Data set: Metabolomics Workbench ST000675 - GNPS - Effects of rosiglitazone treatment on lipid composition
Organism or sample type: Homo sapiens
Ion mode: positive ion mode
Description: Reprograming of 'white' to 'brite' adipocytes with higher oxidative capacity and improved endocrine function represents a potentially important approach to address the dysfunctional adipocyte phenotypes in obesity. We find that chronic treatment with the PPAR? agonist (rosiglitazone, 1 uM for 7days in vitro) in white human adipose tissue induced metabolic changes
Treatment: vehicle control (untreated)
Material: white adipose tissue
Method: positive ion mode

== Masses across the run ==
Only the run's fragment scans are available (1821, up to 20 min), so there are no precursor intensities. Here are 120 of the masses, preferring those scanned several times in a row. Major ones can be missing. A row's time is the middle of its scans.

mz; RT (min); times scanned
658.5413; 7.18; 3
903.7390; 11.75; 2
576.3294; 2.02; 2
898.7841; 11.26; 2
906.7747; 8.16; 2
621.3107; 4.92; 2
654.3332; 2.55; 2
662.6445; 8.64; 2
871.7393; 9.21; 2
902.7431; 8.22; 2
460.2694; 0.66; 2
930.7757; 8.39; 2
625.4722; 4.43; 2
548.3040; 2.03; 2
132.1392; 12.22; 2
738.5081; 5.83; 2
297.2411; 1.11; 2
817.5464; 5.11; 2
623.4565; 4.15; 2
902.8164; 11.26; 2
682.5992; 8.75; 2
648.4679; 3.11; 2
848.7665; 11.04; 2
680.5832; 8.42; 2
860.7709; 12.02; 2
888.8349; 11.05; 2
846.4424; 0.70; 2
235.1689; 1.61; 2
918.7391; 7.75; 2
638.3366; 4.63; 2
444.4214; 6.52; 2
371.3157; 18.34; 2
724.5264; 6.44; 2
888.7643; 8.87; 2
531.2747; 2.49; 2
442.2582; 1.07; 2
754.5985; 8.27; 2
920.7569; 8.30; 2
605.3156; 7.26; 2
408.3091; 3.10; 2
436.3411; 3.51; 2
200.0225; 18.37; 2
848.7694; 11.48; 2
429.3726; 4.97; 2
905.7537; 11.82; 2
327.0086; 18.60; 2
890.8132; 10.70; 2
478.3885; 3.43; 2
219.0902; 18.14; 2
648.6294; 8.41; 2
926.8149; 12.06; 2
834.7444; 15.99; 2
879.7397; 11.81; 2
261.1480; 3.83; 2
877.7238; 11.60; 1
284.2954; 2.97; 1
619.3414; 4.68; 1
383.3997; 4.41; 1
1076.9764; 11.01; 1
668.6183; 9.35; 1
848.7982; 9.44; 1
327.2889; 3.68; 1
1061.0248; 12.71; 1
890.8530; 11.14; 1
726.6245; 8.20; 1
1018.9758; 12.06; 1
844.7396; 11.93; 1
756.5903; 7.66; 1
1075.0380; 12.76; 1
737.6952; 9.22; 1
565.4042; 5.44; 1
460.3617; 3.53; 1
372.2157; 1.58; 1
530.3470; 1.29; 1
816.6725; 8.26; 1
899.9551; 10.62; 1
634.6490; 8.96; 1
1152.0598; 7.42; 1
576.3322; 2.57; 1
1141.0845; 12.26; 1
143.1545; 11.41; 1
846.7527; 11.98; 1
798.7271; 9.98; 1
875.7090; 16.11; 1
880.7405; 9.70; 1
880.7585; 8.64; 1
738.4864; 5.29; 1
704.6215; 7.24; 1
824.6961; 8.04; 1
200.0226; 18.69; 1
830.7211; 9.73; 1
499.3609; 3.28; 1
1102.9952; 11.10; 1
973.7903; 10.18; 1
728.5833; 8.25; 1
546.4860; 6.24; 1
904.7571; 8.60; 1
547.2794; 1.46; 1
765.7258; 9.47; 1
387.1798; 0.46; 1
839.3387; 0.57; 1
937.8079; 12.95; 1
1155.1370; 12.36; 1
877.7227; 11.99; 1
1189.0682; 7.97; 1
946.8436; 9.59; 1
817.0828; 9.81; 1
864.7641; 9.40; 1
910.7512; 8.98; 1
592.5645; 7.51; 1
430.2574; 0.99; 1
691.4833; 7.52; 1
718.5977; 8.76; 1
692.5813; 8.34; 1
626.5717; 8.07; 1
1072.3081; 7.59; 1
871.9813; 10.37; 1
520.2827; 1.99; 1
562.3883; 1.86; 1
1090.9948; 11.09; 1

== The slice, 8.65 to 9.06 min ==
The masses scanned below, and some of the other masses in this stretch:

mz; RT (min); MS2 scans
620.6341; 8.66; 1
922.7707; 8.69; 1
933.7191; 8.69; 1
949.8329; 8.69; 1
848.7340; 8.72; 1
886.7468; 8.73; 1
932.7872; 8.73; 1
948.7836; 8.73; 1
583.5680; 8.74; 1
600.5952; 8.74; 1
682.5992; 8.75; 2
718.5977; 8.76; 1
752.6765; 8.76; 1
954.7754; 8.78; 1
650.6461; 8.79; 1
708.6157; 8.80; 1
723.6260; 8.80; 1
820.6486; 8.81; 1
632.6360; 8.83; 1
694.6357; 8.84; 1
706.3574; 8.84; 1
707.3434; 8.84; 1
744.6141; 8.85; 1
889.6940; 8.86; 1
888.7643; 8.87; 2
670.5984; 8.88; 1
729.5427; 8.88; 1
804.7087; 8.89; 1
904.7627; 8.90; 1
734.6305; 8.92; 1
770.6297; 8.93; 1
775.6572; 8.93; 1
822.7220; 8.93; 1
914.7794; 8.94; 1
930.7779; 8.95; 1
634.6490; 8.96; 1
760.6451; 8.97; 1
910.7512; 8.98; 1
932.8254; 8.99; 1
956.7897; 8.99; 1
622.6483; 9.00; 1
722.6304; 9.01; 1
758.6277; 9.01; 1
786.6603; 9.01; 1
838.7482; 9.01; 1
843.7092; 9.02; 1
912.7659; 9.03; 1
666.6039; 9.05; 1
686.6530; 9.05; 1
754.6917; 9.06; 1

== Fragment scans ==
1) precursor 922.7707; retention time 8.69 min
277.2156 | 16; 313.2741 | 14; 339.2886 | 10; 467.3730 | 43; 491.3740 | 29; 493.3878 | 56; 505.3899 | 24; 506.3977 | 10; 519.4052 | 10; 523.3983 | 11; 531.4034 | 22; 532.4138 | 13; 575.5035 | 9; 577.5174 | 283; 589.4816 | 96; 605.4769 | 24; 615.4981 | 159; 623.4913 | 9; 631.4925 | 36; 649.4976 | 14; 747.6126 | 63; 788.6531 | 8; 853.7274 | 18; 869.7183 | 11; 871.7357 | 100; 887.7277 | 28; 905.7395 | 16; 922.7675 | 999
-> Tentative composition C55H104NO9+.
Peak formulas, by exact mass:
  922.7675 C55H104NO9+ precursor
  747.6126 C46H83O7+
  605.4769 C37H65O6+
  589.4816 C37H65O5+
  577.5174 C37H69O4+
  505.3899 C31H53O5+
  493.3878 C30H53O5+
  491.3740 C30H51O5+
  467.3730 C28H51O5+
  313.2741 C19H37O3+
  277.2156 C18H29O2+

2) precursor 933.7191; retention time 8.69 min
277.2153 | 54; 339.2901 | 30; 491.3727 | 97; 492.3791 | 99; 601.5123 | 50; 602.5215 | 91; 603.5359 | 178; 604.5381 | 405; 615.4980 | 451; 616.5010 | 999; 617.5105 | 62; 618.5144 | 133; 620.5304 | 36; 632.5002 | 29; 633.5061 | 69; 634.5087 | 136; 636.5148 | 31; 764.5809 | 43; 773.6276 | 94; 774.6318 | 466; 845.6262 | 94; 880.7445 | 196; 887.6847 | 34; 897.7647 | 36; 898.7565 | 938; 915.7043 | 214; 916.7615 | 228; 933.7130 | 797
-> Tentative composition C57H98NaO8+. This ion alone may not settle the call.

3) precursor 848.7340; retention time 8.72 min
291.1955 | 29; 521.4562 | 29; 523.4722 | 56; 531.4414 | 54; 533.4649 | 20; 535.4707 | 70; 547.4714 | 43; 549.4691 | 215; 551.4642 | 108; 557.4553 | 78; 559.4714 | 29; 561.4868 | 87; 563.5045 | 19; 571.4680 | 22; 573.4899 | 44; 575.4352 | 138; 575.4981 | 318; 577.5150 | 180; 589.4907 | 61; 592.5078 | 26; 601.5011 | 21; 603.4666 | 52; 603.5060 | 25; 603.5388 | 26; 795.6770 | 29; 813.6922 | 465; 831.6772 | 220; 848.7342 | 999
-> Tentative composition C52H98NO7+. A better scan would help confirm this.

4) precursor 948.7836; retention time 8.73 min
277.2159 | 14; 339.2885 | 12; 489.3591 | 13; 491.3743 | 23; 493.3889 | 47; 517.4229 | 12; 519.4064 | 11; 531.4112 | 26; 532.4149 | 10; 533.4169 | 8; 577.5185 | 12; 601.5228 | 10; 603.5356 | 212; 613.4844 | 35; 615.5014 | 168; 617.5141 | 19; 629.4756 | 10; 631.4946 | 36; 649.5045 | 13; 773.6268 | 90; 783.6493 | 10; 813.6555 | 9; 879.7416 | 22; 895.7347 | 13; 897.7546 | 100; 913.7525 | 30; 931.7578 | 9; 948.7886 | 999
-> Tentative composition C57H106NO9+.
Peak formulas, by exact mass:
  948.7886 C57H106NO9+ precursor
  931.7578 C57H103O9+ (NH3 lost)
  913.7525 C57H101O8+ (H2O + NH3 lost)
  773.6268 C48H85O7+
  649.5045 C39H69O7+
  631.4946 C39H67O6+
  617.5141 C39H69O5+
  615.5014 C39H67O5+
  603.5356 C39H71O4+
  601.5228 C39H69O4+
  577.5185 C37H69O4+
  519.4064 C32H55O5+
  493.3889 C30H53O5+
  491.3743 C30H51O5+
  489.3591 C30H49O5+
  339.2885 C21H39O3+
  277.2159 C18H29O2+

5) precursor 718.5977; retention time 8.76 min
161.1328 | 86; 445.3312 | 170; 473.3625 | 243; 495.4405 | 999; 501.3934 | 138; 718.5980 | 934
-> Tentatively (3-hexadecanoyloxy-2-octadecanoyloxypropyl) benzoate, CCCCCCCCCCCCCCCCCC(=O)OC(COC(=O)CCCCCCCCCCCCCCC)COC(=O)c1ccccc1 or a related isomer (C44H76O6, [M+NH4]+). (p = 0.51).
Peak formulas, by exact mass:
  718.5980 C44H80NO6+ precursor
  501.3934 C32H53O4+
  495.4405 C31H59O4+
  473.3625 C30H49O4+
  445.3312 C28H45O4+
  161.1328 C12H17+

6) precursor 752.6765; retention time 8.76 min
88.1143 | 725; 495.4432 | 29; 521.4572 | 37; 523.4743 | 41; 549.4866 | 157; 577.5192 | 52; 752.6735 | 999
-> Ion formula C46H90NO6+; adduct and structure open.

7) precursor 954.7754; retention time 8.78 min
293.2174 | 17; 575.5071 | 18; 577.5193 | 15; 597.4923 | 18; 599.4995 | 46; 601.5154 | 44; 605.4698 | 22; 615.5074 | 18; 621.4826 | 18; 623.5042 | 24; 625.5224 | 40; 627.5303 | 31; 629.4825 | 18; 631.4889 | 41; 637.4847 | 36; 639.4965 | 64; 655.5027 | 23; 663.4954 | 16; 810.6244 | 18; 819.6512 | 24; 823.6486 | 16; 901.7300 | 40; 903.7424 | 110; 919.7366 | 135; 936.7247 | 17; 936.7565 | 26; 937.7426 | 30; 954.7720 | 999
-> Tentative composition C57H105NNaO8+. This ion alone may not settle the call. (p = 0.90).
Peak formulas, by exact mass:
  954.7720 C57H105NNaO8+ precursor
  823.6486 C50H88NaO7+
  810.6244 C48H85NNaO7+
  639.4965 C39H68NaO5+
  637.4847 C39H66NaO5+
  631.4889 C37H68NaO6+
  629.4825 C39H65O6+
  627.5303 C39H72NaO4+
  623.5042 C39H68NaO4+
  605.4698 C36H63NO6+•
  601.5154 C37H70NaO4+
  599.4995 C37H68NaO4+
  597.4923 C39H65O4+
  575.5071 C37H67O4+

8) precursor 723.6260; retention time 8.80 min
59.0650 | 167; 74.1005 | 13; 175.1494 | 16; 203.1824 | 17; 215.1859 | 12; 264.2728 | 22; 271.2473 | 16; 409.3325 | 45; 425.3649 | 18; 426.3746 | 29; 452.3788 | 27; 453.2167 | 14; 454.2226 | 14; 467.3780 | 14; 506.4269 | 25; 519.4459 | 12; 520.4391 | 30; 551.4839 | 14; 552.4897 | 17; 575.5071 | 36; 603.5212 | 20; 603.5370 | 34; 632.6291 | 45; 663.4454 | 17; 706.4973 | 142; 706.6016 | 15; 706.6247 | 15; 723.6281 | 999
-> Tentative composition C43H83N2O6+. This ion alone may not settle the call.

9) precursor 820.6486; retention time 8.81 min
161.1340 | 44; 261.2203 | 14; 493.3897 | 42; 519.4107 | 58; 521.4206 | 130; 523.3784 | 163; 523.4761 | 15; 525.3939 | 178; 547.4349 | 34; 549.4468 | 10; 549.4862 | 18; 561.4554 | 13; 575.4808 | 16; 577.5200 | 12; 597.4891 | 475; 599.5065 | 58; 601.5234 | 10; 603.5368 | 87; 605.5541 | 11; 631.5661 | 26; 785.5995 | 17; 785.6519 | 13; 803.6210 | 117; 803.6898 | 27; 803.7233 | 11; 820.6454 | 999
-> Tentative composition C52H86NO6+.
Peak formulas, by exact mass:
  820.6454 C52H86NO6+ precursor
  803.6210 C52H83O6+ (NH3 lost)
  631.5661 C41H75O4+
  603.5368 C39H71O4+
  599.5065 C39H67O4+
  597.4891 C39H65O4+
  547.4349 C34H59O5+
  525.3939 C34H53O4+
  523.3784 C34H51O4+
  521.4206 C32H57O5+
  519.4107 C35H53NO2+•
  493.3897 C30H53O5+
  161.1340 C12H17+

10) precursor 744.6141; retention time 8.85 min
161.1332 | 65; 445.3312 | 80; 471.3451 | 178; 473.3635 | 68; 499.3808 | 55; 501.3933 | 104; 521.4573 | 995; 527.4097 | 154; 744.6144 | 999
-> Tentative composition C46H82NO6+.
Peak formulas, by exact mass:
  744.6144 C46H82NO6+ precursor
  527.4097 C34H55O4+
  521.4573 C33H61O4+
  501.3933 C32H53O4+
  499.3808 C32H51O4+
  473.3635 C30H49O4+
  445.3312 C28H45O4+
  161.1332 C12H17+

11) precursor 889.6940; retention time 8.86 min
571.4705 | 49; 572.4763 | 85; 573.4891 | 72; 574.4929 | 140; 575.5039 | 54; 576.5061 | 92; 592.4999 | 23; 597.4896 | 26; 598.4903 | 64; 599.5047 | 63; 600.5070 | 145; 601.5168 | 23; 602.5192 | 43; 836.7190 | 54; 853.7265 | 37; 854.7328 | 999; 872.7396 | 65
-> Tentative composition C55H94NaO7+. This ion alone may not settle the call. Some main peaks are unassigned, so the spectrum may be mixed.

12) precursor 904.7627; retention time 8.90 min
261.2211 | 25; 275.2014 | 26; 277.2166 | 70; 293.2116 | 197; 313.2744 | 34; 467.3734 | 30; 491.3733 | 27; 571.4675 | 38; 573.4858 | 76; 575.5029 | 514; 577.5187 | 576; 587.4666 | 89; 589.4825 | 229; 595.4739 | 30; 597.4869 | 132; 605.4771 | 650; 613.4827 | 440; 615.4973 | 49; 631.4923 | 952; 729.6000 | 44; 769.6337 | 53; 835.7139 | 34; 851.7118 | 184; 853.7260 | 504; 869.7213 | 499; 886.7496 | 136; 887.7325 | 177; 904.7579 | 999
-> Tentative composition C55H102NO8+.
Peak formulas, by exact mass:
  904.7579 C55H102NO8+ precursor
  887.7325 C55H99O8+ (NH3 lost)
  886.7496 C55H100NO7+ (H2O lost)
  869.7213 C55H97O7+ (H2O + NH3 lost)
  851.7118 C55H95O6+ (2 H2O + NH3 lost)
  631.4923 C39H67O6+
  615.4973 C39H67O5+
  605.4771 C37H65O6+
  589.4825 C37H65O5+
  587.4666 C37H63O5+
  577.5187 C37H69O4+
  575.5029 C37H67O4+
  573.4858 C37H65O4+
  293.2116 C18H29O3+
  277.2166 C18H29O2+

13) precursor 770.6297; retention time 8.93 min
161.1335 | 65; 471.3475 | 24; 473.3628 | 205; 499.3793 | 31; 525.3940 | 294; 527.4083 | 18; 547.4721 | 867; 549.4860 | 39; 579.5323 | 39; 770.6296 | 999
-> Tentative composition C48H84NO6+.
Peak formulas, by exact mass:
  770.6296 C48H84NO6+ precursor
  549.4860 C35H65O4+
  547.4721 C35H63O4+
  525.3940 C34H53O4+
  473.3628 C30H49O4+
  161.1335 C12H17+

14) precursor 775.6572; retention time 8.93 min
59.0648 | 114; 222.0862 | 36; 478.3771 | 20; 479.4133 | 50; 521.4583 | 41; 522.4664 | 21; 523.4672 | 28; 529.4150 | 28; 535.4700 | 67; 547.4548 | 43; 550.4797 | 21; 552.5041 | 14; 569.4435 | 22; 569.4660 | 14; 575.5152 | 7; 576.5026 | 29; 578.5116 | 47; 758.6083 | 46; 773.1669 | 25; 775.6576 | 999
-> Ion formula C47H87N2O6+; adduct and structure open. This ion alone may not settle the call.

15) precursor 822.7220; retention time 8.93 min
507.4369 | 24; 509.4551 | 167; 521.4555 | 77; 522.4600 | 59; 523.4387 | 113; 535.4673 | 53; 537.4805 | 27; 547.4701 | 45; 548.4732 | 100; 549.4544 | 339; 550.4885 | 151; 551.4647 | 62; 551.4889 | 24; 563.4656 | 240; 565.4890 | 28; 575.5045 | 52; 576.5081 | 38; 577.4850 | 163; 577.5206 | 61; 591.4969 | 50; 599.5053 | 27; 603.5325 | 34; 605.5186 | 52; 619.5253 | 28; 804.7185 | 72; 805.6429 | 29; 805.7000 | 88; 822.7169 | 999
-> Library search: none. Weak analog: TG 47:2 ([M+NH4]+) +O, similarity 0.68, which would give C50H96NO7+. No confident formula. Neutral losses: NH3 to 805.7000, H2O to 804.7185.

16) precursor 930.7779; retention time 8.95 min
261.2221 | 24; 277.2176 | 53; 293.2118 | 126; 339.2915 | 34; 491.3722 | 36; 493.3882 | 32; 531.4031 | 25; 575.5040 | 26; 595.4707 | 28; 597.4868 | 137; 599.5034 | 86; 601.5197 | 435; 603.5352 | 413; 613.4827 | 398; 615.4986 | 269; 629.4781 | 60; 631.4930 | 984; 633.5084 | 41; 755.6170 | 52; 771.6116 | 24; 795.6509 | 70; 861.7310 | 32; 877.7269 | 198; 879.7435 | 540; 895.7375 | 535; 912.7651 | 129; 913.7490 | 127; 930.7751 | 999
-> Tentative composition C57H104NO8+.
Peak formulas, by exact mass:
  930.7751 C57H104NO8+ precursor
  913.7490 C57H101O8+ (NH3 lost)
  912.7651 C57H102NO7+ (H2O lost)
  895.7375 C57H99O7+ (H2O + NH3 lost)
  877.7269 C57H97O6+ (2 H2O + NH3 lost)
  755.6170 C48H83O6+
  633.5084 C39H69O6+
  631.4930 C39H67O6+
  629.4781 C39H65O6+
  615.4986 C39H67O5+
  613.4827 C39H65O5+
  603.5352 C39H71O4+
  601.5197 C39H69O4+
  599.5034 C39H67O4+
  597.4868 C39H65O4+
  293.2118 C18H29O3+
  277.2176 C18H29O2+

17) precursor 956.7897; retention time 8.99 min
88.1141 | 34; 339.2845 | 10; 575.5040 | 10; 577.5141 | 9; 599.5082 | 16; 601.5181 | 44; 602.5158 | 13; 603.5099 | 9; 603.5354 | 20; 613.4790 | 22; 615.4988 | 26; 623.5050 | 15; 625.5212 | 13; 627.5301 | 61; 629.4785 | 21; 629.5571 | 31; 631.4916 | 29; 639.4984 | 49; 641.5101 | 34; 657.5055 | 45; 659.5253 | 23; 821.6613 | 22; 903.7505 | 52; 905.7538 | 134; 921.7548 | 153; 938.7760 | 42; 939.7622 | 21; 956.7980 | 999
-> Tentative composition C59H106NO8+. (p = 0.45).
Peak formulas, by exact mass:
  956.7980 C59H106NO8+ precursor
  939.7622 C59H103O8+ (NH3 lost)
  921.7548 C59H101O7+ (H2O + NH3 lost)
  905.7538 C58H99NO6+•
  903.7505 C59H99O6+ (2 H2O + NH3 lost)
  659.5253 C41H71O6+
  639.4984 C41H67O5+
  631.4916 C39H67O6+
  629.4785 C39H65O6+
  625.5212 C41H69O4+
  623.5050 C41H67O4+
  615.4988 C39H67O5+
  603.5354 C39H71O4+
  602.5158 C38H68NO4+
  601.5181 C39H69O4+
  599.5082 C39H67O4+
  575.5040 C37H67O4+

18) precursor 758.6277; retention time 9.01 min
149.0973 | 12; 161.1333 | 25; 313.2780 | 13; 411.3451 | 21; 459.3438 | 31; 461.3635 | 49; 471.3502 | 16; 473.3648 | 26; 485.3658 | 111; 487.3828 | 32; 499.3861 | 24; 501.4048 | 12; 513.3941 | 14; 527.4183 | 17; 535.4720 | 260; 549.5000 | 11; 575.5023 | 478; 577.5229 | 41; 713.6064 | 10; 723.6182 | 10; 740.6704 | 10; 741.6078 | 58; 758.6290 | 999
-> Tentative composition C47H84NO6+.
Peak formulas, by exact mass:
  758.6290 C47H84NO6+ precursor
  741.6078 C47H81O6+ (NH3 lost)
  577.5229 C37H69O4+
  575.5023 C37H67O4+
  535.4720 C34H63O4+
  487.3828 C31H51O4+
  485.3658 C31H49O4+
  473.3648 C30H49O4+
  461.3635 C29H49O4+
  161.1333 C12H17+

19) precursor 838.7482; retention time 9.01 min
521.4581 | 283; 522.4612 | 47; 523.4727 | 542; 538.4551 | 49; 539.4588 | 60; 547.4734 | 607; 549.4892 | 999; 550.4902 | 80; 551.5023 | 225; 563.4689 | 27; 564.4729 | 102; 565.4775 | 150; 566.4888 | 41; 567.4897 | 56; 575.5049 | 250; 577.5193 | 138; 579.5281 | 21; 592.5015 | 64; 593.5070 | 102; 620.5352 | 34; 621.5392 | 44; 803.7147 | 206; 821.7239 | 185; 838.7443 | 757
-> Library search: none. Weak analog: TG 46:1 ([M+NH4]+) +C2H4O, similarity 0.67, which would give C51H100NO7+. No confident formula. Neutral losses: NH3 to 821.7239, H2O + NH3 to 803.7147.

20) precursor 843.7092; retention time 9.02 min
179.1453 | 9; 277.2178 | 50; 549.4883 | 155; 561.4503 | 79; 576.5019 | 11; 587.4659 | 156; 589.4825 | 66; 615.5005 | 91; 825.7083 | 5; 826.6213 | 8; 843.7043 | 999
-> Tentative composition C51H96NaO7+.
Peak formulas, by exact mass:
  843.7043 C51H96NaO7+ precursor
  615.5005 C37H68NaO5+
  587.4659 C35H64NaO5+
  277.2178 C18H29O2+

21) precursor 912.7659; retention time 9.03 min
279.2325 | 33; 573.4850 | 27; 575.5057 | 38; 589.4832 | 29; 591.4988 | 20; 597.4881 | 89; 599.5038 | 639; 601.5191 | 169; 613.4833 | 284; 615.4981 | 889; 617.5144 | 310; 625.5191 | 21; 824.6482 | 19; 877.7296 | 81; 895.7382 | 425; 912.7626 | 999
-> Tentative composition C57H102NO7+.
Peak formulas, by exact mass:
  912.7626 C57H102NO7+ precursor
  895.7382 C57H99O7+ (NH3 lost)
  877.7296 C57H97O6+ (H2O + NH3 lost)
  617.5144 C39H69O5+
  615.4981 C39H67O5+
  613.4833 C39H65O5+
  601.5191 C39H69O4+
  599.5038 C39H67O4+
  597.4881 C39H65O4+
  575.5057 C37H67O4+

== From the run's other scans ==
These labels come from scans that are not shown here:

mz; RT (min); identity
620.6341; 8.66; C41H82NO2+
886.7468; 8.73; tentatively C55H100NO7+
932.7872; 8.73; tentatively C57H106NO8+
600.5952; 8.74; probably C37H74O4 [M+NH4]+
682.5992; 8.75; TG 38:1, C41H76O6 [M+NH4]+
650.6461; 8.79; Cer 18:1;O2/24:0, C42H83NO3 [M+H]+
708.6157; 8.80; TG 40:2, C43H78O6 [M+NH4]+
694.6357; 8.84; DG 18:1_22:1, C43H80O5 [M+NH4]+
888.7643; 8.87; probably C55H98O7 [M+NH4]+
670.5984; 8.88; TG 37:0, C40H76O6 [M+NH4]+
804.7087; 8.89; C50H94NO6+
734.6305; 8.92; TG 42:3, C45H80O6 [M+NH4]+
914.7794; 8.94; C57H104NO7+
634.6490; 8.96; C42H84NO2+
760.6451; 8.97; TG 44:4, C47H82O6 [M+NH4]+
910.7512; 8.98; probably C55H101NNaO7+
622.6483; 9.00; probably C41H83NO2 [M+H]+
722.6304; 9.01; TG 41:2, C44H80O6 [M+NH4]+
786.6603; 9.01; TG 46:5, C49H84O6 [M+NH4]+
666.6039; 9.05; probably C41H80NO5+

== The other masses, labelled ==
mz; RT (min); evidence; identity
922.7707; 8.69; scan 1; tentatively C55H104NO9+
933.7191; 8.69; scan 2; tentatively C57H98NaO8+
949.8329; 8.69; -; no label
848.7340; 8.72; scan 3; tentatively C52H98NO7+
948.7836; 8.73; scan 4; tentatively C57H106NO9+
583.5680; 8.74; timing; probably [M+H]+ of the molecule that gives 600.5952 (C37H74O4)
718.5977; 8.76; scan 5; tentatively (3-hexadecanoyloxy-2-octadecanoyloxypropyl) benzoate or an isomer, C44H76O6 [M+NH4]+
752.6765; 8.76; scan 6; probably C46H90NO6+
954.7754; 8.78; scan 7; tentatively C57H105NNaO8+
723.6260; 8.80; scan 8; tentatively C43H83N2O6+
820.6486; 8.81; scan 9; tentatively C52H86NO6+
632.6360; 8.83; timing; probably [M+H-H2O]+ of the molecule that gives 650.6461 (Cer 18:1;O2/24:0)
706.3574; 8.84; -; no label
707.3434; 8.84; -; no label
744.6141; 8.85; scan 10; tentatively C46H82NO6+
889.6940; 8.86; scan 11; tentatively C55H94NaO7+ (the spectrum may be mixed)
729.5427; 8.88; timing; probably [M+K]+ of the molecule that gives 708.6157 (TG 40:2)
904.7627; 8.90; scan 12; tentatively C55H102NO8+
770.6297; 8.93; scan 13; tentatively C48H84NO6+
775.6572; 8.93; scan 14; probably C47H87N2O6+
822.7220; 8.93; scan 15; no label
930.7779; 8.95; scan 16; tentatively C57H104NO8+
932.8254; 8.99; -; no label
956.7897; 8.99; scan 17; tentatively C59H106NO8+
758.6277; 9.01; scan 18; tentatively C47H84NO6+
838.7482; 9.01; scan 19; no label
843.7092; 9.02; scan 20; tentatively C51H96NaO7+
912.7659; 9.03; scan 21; tentatively C57H102NO7+
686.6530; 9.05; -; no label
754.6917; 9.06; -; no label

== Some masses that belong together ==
- At 8.74 min, 2 masses probably come from one molecule, C37H74O4: 600.5952 [M+NH4]+ and 583.5680 [M+H]+.
- At 8.79 min, 2 masses probably come from one molecule, Cer 18:1;O2/24:0 (C42H83NO3): 650.6461 [M+H]+ and 632.6360 [M+H-H2O]+.
- At 8.80 min, 2 masses probably come from one molecule, TG 40:2 (C43H78O6): 708.6157 [M+NH4]+ and 729.5427 [M+K]+.